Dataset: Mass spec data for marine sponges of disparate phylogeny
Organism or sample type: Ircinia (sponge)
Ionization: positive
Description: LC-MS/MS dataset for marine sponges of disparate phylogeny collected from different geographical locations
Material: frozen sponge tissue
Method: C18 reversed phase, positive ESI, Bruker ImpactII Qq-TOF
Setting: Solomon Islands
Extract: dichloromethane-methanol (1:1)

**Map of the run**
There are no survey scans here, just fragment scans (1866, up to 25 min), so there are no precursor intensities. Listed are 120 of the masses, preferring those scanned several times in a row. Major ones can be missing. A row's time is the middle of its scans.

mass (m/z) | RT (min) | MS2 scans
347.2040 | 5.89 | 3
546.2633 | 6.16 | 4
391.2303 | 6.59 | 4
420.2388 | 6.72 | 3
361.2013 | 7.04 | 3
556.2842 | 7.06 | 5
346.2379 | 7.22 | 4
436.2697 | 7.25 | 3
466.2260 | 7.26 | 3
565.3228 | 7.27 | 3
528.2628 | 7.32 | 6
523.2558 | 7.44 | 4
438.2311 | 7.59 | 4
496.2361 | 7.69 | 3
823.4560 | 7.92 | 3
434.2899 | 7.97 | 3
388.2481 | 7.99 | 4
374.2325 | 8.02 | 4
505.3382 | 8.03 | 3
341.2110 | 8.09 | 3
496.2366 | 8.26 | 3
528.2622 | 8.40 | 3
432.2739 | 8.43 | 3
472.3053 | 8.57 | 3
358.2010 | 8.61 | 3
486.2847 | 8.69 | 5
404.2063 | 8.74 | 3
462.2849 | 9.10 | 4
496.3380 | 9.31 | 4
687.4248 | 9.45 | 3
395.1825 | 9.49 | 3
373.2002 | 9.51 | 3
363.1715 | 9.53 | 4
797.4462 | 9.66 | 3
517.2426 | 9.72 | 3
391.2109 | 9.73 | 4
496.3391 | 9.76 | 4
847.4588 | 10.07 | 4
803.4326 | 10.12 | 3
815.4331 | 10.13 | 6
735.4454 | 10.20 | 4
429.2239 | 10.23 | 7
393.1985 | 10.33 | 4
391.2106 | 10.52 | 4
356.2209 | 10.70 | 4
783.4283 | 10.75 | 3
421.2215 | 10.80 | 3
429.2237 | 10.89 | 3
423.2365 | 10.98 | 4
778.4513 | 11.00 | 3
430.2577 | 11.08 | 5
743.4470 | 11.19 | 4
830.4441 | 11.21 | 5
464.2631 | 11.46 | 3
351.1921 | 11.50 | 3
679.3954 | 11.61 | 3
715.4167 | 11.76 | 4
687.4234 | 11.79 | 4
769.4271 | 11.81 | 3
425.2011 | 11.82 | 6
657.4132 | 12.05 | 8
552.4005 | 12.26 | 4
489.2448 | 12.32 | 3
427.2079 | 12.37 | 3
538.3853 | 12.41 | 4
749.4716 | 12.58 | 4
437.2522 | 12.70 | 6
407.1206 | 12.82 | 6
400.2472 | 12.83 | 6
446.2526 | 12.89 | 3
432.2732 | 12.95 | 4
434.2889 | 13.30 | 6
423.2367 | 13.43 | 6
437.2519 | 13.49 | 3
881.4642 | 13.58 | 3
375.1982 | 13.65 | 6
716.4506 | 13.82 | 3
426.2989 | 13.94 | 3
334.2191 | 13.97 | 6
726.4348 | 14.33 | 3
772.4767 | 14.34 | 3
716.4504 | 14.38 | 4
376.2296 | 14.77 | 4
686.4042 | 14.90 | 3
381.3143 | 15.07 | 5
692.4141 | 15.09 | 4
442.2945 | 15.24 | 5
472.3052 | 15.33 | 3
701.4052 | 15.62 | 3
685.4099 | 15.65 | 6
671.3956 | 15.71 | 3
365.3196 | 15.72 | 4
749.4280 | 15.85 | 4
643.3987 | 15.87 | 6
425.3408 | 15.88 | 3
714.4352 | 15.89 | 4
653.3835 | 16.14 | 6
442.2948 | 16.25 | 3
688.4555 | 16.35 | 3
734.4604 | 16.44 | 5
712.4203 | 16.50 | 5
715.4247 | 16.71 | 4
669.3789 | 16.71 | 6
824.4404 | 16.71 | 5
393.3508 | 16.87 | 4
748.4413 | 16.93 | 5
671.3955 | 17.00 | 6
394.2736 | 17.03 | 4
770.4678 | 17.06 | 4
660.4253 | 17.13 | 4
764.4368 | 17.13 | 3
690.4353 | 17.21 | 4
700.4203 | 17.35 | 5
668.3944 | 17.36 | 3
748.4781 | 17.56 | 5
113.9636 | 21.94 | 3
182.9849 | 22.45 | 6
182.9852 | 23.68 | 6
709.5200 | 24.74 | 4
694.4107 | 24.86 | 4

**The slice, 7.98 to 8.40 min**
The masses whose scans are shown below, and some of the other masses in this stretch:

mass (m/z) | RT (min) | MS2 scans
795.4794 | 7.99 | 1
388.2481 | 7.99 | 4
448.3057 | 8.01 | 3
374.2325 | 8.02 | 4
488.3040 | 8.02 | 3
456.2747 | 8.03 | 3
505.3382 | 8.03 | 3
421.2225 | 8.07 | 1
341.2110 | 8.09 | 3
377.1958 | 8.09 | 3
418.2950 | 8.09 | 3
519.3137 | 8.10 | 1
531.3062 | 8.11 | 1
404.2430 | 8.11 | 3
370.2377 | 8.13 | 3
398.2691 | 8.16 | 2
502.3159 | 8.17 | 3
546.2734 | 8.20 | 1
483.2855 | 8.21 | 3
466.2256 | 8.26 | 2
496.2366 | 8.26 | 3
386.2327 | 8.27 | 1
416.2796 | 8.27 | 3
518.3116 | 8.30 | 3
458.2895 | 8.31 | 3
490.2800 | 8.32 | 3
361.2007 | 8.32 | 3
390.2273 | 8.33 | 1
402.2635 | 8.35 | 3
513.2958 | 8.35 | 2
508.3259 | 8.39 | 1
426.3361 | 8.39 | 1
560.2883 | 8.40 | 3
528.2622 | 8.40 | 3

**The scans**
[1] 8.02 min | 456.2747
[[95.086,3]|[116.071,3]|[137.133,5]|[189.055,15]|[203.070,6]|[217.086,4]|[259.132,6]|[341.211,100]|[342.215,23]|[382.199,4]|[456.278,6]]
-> Composition C27H38NO5+; not identified further.
Peak formulas, by exact mass:
  456.278 C27H38NO5+ precursor
  341.211 C22H29O3+
  259.132 C16H19O3+
  203.070 C12H11O3+
  189.055 C11H9O3+

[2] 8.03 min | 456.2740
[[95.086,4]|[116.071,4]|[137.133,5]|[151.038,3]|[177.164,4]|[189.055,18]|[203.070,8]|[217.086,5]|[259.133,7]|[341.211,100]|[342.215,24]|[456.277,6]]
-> Composition C27H38NO5+; not identified further.
Peak formulas, by exact mass:
  456.277 C27H38NO5+ precursor
  341.211 C22H29O3+
  259.133 C16H19O3+
  217.086 C13H13O3+
  203.070 C12H11O3+
  189.055 C11H9O3+
  116.071 C5H10NO2+
  95.086 C7H11+

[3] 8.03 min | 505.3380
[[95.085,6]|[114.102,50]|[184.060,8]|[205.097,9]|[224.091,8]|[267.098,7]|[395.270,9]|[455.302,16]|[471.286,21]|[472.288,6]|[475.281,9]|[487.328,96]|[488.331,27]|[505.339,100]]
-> C27H45N4O5+; most likely C27H44N4O5 as [M+H]+. No structure assigned.
Peak formulas, by exact mass:
  505.339 C27H45N4O5+ precursor
  487.328 C27H43N4O4+ loss of H2O
  455.302 C26H39N4O3+
  395.270 C25H35N2O2+
  267.098 C12H15N2O5+
  224.091 C11H14NO4+
  205.097 C11H13N2O2+
  184.060 C8H10NO4+
  114.102 C5H12N3+
  95.085 C7H11+

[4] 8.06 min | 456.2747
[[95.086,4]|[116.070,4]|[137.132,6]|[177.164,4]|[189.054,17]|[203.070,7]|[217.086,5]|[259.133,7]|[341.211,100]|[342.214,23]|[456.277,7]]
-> Composition C27H38NO5+; not identified further.
Peak formulas, by exact mass:
  456.277 C27H38NO5+ precursor
  341.211 C22H29O3+
  259.133 C16H19O3+
  217.086 C13H13O3+
  203.070 C12H11O3+
  189.054 C11H9O3+

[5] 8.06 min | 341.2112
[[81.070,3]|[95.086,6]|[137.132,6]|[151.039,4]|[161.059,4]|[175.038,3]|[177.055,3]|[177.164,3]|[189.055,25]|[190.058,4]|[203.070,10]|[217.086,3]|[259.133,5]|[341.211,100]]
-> Composition C22H29O3+; not identified further.
Possible structures for C22H28O3 [M+H]+ (probability):
  Piperochromenoic acid, CC(C)=CCCC(C)=CCCC1(C)C=Cc2cc(C(=O)O)ccc2O1 (6%)
  CC(C)=CCCC(C)=CCCC1(C)C=Cc2c(O)ccc(C=O)c2O1 (5%)
  CC(C)=CCCC(C)=CCCC(C)c1cc2cc3c(cc2o1)OCO3 (3%)
  other (86%)
Peak formulas, by exact mass:
  341.211 C22H29O3+ precursor
  259.133 C16H19O3+ loss of C6H10
  217.086 C13H13O3+
  203.070 C12H11O3+
  189.055 C11H9O3+
  177.055 C10H9O3+
  175.038 C10H7O3+
  161.059 C10H9O2+
  151.039 C8H7O3+
  95.086 C7H11+
  81.070 C6H9+

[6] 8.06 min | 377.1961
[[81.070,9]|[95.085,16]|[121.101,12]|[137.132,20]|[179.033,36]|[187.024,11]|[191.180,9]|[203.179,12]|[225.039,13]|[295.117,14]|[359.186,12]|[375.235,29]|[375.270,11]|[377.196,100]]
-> C21H29O6+; most likely C21H28O6 as [M+H]+. No structure assigned.
Peak formulas, by exact mass:
  377.196 C21H29O6+ precursor
  359.186 C21H27O5+ loss of H2O
  295.117 C15H19O6+ loss of C6H10
  225.039 C10H9O6+
  203.179 C15H23+
  191.180 C14H23+
  187.024 C7H7O6+
  179.033 C9H7O4+
  121.101 C9H13+
  95.085 C7H11+
  81.070 C6H9+

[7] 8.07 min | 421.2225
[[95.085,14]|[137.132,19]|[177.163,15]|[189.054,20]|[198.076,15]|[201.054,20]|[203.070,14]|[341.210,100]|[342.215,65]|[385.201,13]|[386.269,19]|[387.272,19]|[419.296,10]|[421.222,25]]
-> Tentative composition C23H33O7+.
Peak formulas, by exact mass:
  421.222 C23H33O7+ precursor
  385.201 C23H29O5+ loss of 2 H2O
  341.210 C22H29O3+ loss of CH4O4
  203.070 C12H11O3+
  201.054 C12H9O3+
  189.054 C11H9O3+
  95.085 C7H11+

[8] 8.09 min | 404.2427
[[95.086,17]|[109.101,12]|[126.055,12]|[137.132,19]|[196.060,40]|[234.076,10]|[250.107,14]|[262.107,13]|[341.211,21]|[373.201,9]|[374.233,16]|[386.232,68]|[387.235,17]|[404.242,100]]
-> C23H34NO5+; most likely C23H33NO5 as [M+H]+. No structure assigned.
Peak formulas, by exact mass:
  404.242 C23H34NO5+ precursor
  386.232 C23H32NO4+ loss of H2O
  374.233 C22H32NO4+ loss of CH2O
  373.201 C22H29O5+ loss of CH5N
  341.211 C22H29O3+ loss of CH5NO2
  262.107 C14H16NO4+
  250.107 C13H16NO4+
  234.076 C12H12NO4+
  196.060 C9H10NO4+
  126.055 C6H8NO2+
  109.101 C8H13+
  95.086 C7H11+

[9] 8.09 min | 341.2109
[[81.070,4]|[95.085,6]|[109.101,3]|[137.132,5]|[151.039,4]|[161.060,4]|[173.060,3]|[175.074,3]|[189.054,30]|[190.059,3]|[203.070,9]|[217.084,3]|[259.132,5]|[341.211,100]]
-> Composition C22H29O3+; not identified further.
Possible structures for C22H28O3 [M+H]+ (probability):
  Piperochromenoic acid, CC(C)=CCCC(C)=CCCC1(C)C=Cc2cc(C(=O)O)ccc2O1 (6%)
  CC(C)=CCCC(C)=CCCC1(C)C=Cc2c(O)ccc(C=O)c2O1 (5%)
  CC(C)=CCCC(C)=CCCC(C)c1cc2cc3c(cc2o1)OCO3 (3%)
  other (86%)
Peak formulas, by exact mass:
  341.211 C22H29O3+ precursor
  259.132 C16H19O3+ loss of C6H10
  217.084 C13H13O3+
  203.070 C12H11O3+
  189.054 C11H9O3+
  175.074 C11H11O2+
  173.060 C11H9O2+
  161.060 C10H9O2+
  151.039 C8H7O3+
  109.101 C8H13+
  95.085 C7H11+
  81.070 C6H9+

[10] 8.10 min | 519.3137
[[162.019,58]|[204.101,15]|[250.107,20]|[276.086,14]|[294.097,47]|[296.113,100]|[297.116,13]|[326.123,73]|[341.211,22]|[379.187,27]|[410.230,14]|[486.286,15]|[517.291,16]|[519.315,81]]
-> No confident formula. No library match.

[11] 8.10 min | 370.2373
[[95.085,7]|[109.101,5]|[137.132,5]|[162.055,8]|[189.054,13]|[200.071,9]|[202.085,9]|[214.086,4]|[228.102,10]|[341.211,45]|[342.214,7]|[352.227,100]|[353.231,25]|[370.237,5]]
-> C23H32NO3+; most likely C23H31NO3 as [M+H]+. No structure assigned.
Peak formulas, by exact mass:
  370.237 C23H32NO3+ precursor
  352.227 C23H30NO2+ loss of H2O
  341.211 C22H29O3+ loss of CH3N
  228.102 C14H14NO2+
  214.086 C13H12NO2+
  202.085 C12H12NO2+
  200.071 C12H10NO2+
  189.054 C11H9O3+
  162.055 C9H8NO2+
  109.101 C8H13+
  95.085 C7H11+

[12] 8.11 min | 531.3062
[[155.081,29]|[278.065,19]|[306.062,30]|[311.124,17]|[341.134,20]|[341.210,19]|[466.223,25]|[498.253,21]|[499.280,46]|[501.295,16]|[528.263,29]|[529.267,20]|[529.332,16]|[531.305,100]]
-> Losses from the precursor: CH2O to 501.295, CH4O to 499.280. No confident formula. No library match.

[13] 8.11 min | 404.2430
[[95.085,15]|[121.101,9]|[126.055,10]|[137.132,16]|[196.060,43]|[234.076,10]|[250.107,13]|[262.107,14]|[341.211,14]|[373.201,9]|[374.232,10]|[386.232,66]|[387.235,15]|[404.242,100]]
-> C23H34NO5+; most likely C23H33NO5 as [M+H]+. No structure assigned.
Peak formulas, by exact mass:
  404.242 C23H34NO5+ precursor
  386.232 C23H32NO4+ loss of H2O
  374.232 C22H32NO4+ loss of CH2O
  373.201 C22H29O5+ loss of CH5N
  341.211 C22H29O3+ loss of CH5NO2
  262.107 C14H16NO4+
  250.107 C13H16NO4+
  234.076 C12H12NO4+
  196.060 C9H10NO4+
  126.055 C6H8NO2+
  121.101 C9H13+
  95.085 C7H11+

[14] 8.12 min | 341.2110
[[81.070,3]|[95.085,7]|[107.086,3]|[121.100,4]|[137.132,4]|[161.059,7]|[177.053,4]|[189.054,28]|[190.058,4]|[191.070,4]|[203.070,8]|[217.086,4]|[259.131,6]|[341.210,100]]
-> Composition C22H29O3+; not identified further.
Possible structures for C22H28O3 [M+H]+ (probability):
  Piperochromenoic acid, CC(C)=CCCC(C)=CCCC1(C)C=Cc2cc(C(=O)O)ccc2O1 (6%)
  CC(C)=CCCC(C)=CCCC1(C)C=Cc2c(O)ccc(C=O)c2O1 (5%)
  CC(C)=CCCC(C)=CCCC(C)c1cc2cc3c(cc2o1)OCO3 (3%)
  other (86%)
Peak formulas, by exact mass:
  341.210 C22H29O3+ precursor
  259.131 C16H19O3+ loss of C6H10
  217.086 C13H13O3+
  203.070 C12H11O3+
  191.070 C11H11O3+
  189.054 C11H9O3+
  177.053 C10H9O3+
  161.059 C10H9O2+
  121.100 C9H13+
  107.086 C8H11+
  95.085 C7H11+
  81.070 C6H9+

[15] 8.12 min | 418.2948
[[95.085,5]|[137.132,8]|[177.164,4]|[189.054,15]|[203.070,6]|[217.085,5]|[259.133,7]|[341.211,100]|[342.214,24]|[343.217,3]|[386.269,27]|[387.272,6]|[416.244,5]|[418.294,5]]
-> Losses from the precursor: CH4O to 386.269. Ranked ion formulas (unconfirmed): C25H40NO4+ 0.55. If C25H40NO4+: assigned product ions: 386.269 C24H36NO3+, 341.211 C22H29O3+, 259.133 C16H19O3+, 217.085 C13H13O3+, 203.070 C12H11O3+, 189.054 C11H9O3+, 95.085 C7H11+. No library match.

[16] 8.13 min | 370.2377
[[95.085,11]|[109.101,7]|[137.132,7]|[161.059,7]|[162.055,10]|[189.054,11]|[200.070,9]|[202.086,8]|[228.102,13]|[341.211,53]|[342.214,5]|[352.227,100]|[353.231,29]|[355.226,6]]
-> C23H32NO3+; most likely C23H31NO3 as [M+H]+. No structure assigned.
Peak formulas, by exact mass:
  352.227 C23H30NO2+ loss of H2O
  341.211 C22H29O3+ loss of CH3N
  228.102 C14H14NO2+
  202.086 C12H12NO2+
  200.070 C12H10NO2+
  189.054 C11H9O3+
  162.055 C9H8NO2+
  161.059 C10H9O2+
  109.101 C8H13+
  95.085 C7H11+

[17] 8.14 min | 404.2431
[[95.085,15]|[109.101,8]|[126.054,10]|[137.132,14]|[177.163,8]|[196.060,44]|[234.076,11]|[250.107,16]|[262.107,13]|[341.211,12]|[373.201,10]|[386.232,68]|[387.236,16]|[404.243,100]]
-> C23H34NO5+; most likely C23H33NO5 as [M+H]+. No structure assigned.
Peak formulas, by exact mass:
  404.243 C23H34NO5+ precursor
  386.232 C23H32NO4+ loss of H2O
  373.201 C22H29O5+ loss of CH5N
  341.211 C22H29O3+ loss of CH5NO2
  262.107 C14H16NO4+
  250.107 C13H16NO4+
  234.076 C12H12NO4+
  196.060 C9H10NO4+
  126.054 C6H8NO2+
  109.101 C8H13+
  95.085 C7H11+

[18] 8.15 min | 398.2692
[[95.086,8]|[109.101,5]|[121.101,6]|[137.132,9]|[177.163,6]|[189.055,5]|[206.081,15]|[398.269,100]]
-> Tentative composition C25H36NO3+.
Possible structures for C25H35NO3 [M+H]+ (probability):
  CC(C)=CCCC(C)=CCCC1(C)CC(=O)c2c(O)cc(N3CCCC3)cc2O1 (14%)
  other (86%)
Peak formulas, by exact mass:
  398.269 C25H36NO3+ precursor
  206.081 C11H12NO3+
  189.055 C11H9O3+
  121.101 C9H13+
  109.101 C8H13+
  95.086 C7H11+

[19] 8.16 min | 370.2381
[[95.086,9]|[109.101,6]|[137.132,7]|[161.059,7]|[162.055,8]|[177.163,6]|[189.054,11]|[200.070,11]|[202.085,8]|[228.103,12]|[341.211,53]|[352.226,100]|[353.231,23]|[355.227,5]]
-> C23H32NO3+; most likely C23H31NO3 as [M+H]+. No structure assigned.
Peak formulas, by exact mass:
  352.226 C23H30NO2+ loss of H2O
  341.211 C22H29O3+ loss of CH3N
  228.103 C14H14NO2+
  202.085 C12H12NO2+
  200.070 C12H10NO2+
  189.054 C11H9O3+
  162.055 C9H8NO2+
  161.059 C10H9O2+
  109.101 C8H13+
  95.086 C7H11+

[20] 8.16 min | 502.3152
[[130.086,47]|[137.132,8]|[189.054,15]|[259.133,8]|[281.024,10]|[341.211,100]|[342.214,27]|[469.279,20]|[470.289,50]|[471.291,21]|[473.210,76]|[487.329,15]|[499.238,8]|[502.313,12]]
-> Losses from the precursor: CH4O to 470.289. No confident formula. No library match.

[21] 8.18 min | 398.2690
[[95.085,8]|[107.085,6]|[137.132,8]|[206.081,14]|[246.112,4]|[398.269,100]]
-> Composition C25H36NO3+; not identified further.
Peak formulas, by exact mass:
  398.269 C25H36NO3+ precursor
  246.112 C14H16NO3+
  206.081 C11H12NO3+
  107.085 C8H11+
  95.085 C7H11+

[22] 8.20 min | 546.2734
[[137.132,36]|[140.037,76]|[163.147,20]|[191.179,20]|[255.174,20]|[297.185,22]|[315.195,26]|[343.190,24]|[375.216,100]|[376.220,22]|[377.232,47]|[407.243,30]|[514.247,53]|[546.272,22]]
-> Losses from the precursor: CH4O to 514.247. Ranked ion formulas (unconfirmed): C30H41KN3O4+ 0.53. Top candidate: [M+K]+ of C30H41N3O4. If C30H41KN3O4+: fragment formulas: 514.247 C29H37KN3O3+, 407.243 C24H36KN2O+, 377.232 C23H34KN2+, 343.190 C21H27O4+, 315.195 C20H27O3+, 297.185 C20H25O2+, 255.174 C18H23O+, 191.179 C14H23+, 163.147 C12H19+. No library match.

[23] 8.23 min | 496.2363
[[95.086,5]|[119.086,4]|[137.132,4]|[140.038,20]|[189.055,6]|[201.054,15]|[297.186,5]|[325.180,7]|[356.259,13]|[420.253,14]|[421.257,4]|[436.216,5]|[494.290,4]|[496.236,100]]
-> Losses from the precursor: C2H4O2 to 436.216. By mass alone: 119.086 C9H11+, 95.086 C7H11+. Ranked ion formulas (unconfirmed): C25H38NO7S+ 0.27. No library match.

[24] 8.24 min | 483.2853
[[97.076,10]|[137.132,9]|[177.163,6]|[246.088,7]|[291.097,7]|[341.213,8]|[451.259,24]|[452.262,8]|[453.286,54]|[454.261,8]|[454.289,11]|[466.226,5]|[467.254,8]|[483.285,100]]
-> Losses from the precursor: CH4O to 451.259. By mass alone: 97.076 C5H9N2+. Ranked ion formulas (unconfirmed): C28H39N2O5+ 0.14. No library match.

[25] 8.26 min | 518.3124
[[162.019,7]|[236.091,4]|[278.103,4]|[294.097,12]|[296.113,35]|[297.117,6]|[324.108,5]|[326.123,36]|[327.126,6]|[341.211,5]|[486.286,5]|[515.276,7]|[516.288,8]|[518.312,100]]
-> Losses from the precursor: CH4O to 486.286. No confident formula. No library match.

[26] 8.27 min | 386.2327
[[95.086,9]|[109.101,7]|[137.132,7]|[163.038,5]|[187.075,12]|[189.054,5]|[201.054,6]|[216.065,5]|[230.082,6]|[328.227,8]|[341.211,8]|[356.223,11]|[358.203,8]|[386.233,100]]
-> C23H32NO4+; most likely C23H31NO4 as [M+H]+. No structure assigned.
Possible structures for C23H31NO4 [M+H]+ (probability):
  Stachybotrin B, CC(C)=CCCC(C)=CCCC1(C)Oc2c(c(O)cc3c2CNC3=O)CC1O (35%)
  CC(C)=CCCC(C)=CCCC(C)(O)C1Cc2c(O)cc3c(c2O1)CNC3=O (5%)
  other (60%)
Peak formulas, by exact mass:
  386.233 C23H32NO4+ precursor
  358.203 C21H28NO4+ loss of C2H4
  356.223 C22H30NO3+ loss of CH2O
  341.211 C22H29O3+ loss of CH3NO
  328.227 C21H30NO2+ loss of C2H2O2
  230.082 C13H12NO3+
  216.065 C12H10NO3+
  201.054 C12H9O3+
  189.054 C11H9O3+
  187.075 C12H11O2+
  163.038 C9H7O3+
  109.101 C8H13+
  95.086 C7H11+

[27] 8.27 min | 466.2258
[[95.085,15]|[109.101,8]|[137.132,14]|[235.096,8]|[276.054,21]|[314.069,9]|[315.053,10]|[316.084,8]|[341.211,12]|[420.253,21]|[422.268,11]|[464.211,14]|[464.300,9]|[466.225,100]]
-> By mass alone: 109.101 C8H13+, 95.085 C7H11+. No confident formula. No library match.

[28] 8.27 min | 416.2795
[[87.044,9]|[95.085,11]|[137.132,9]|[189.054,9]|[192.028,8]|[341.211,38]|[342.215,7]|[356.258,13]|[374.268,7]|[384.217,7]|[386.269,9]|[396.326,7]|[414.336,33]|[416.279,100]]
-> C25H38NO4+; most likely C25H37NO4 as [M+H]+. No structure assigned.
Peak formulas, by exact mass:
  416.279 C25H38NO4+ precursor
  386.269 C24H36NO3+ loss of CH2O
  374.268 C23H36NO3+ loss of C2H2O
  356.258 C23H34NO2+ loss of C2H4O2
  341.211 C22H29O3+ loss of C3H9NO
  192.028 C9H6NO4+
  189.054 C11H9O3+
  95.085 C7H11+
  87.044 C4H7O2+

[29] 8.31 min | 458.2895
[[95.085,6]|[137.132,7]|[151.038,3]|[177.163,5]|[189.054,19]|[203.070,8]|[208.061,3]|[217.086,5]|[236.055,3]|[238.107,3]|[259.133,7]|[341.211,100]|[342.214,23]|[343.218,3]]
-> Tentative composition C27H40NO5+. This spectrum alone may not be enough to confirm it.
Peak formulas, by exact mass:
  341.211 C22H29O3+
  259.133 C16H19O3+
  217.086 C13H13O3+
  203.070 C12H11O3+
  189.054 C11H9O3+
  95.085 C7H11+

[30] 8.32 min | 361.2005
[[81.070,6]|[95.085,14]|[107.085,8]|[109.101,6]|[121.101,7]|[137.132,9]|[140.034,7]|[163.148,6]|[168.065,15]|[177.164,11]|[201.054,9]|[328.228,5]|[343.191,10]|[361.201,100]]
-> Tentative composition C21H29O5+.
Peak formulas, by exact mass:
  361.201 C21H29O5+ precursor
  343.191 C21H27O4+ loss of H2O
  201.054 C12H9O3+
  163.148 C12H19+
  121.101 C9H13+
  109.101 C8H13+
  107.085 C8H11+
  95.085 C7H11+
  81.070 C6H9+

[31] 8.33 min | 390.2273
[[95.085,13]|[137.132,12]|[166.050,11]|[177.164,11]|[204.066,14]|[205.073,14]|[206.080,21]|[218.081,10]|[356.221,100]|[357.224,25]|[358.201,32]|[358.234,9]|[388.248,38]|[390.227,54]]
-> Losses from the precursor: CH4O to 358.201. By mass alone: 95.085 C7H11+. No confident formula. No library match.

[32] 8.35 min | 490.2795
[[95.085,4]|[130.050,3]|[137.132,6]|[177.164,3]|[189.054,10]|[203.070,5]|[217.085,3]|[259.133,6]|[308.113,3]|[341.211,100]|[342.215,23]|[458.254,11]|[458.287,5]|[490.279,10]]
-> C27H40NO7+; most likely C27H39NO7 as [M+H]+. No structure assigned.
Peak formulas, by exact mass:
  490.279 C27H40NO7+ precursor
  458.254 C26H36NO6+ loss of CH4O
  341.211 C22H29O3+
  259.133 C16H19O3+
  203.070 C12H11O3+
  189.054 C11H9O3+

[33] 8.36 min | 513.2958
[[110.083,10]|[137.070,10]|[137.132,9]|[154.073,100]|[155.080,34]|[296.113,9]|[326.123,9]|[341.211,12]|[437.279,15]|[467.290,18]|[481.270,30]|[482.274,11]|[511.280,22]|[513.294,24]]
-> Losses from the precursor: CH4O to 481.270, CH2O2 to 467.290. Ranked ion formulas (unconfirmed): C29H41N2O6+ 0.65. If C29H41N2O6+: peaks explained: 481.270 C28H37N2O5+, 467.290 C28H39N2O4+, 437.279 C27H37N2O3+, 341.211 C22H29O3+, 296.113 C14H18NO6+, 155.080 C7H11N2O2+, 137.070 C7H9N2O+. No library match.

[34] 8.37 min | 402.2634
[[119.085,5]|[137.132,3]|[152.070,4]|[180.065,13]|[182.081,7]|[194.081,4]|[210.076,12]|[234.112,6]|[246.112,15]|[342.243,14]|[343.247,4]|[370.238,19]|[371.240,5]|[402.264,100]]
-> C24H36NO4+; most likely C24H35NO4 as [M+H]+. No structure assigned.
Peak formulas, by exact mass:
  402.264 C24H36NO4+ precursor
  370.238 C23H32NO3+ loss of CH4O
  342.243 C22H32NO2+ loss of C2H4O2
  246.112 C14H16NO3+
  234.112 C13H16NO3+
  210.076 C10H12NO4+
  194.081 C10H12NO3+
  182.081 C9H12NO3+
  180.065 C9H10NO3+
  152.070 C8H10NO2+
  119.085 C9H11+

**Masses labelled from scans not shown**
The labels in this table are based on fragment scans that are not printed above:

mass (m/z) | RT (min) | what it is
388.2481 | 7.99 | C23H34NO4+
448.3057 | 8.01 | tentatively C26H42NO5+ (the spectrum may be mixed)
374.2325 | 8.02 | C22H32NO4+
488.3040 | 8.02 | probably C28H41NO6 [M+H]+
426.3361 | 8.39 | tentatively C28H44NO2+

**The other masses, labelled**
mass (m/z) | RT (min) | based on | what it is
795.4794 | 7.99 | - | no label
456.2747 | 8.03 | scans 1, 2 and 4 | C27H38NO5+
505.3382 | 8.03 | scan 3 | probably C27H44N4O5 [M+H]+
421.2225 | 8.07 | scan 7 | tentatively C23H33O7+
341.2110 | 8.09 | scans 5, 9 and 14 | C22H29O3+
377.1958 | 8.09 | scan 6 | probably C21H28O6 [M+H]+
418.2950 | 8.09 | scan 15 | no label
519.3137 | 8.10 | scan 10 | no label
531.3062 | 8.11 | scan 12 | no label
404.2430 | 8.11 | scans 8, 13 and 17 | probably C23H33NO5 [M+H]+
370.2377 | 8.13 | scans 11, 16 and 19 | probably C23H31NO3 [M+H]+
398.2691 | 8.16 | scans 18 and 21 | tentatively C25H36NO3+
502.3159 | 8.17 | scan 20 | no label
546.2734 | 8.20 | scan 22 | no label
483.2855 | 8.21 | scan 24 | no label
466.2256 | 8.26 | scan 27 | no label
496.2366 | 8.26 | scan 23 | no label
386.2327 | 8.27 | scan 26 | probably C23H31NO4 [M+H]+
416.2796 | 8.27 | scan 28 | probably C25H37NO4 [M+H]+
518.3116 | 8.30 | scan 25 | no label
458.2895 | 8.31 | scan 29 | tentatively C27H40NO5+
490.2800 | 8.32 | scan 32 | probably C27H39NO7 [M+H]+
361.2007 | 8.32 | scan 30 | tentatively C21H29O5+
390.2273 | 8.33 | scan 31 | no label
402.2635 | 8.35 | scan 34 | probably C24H35NO4 [M+H]+
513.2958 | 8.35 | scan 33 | no label
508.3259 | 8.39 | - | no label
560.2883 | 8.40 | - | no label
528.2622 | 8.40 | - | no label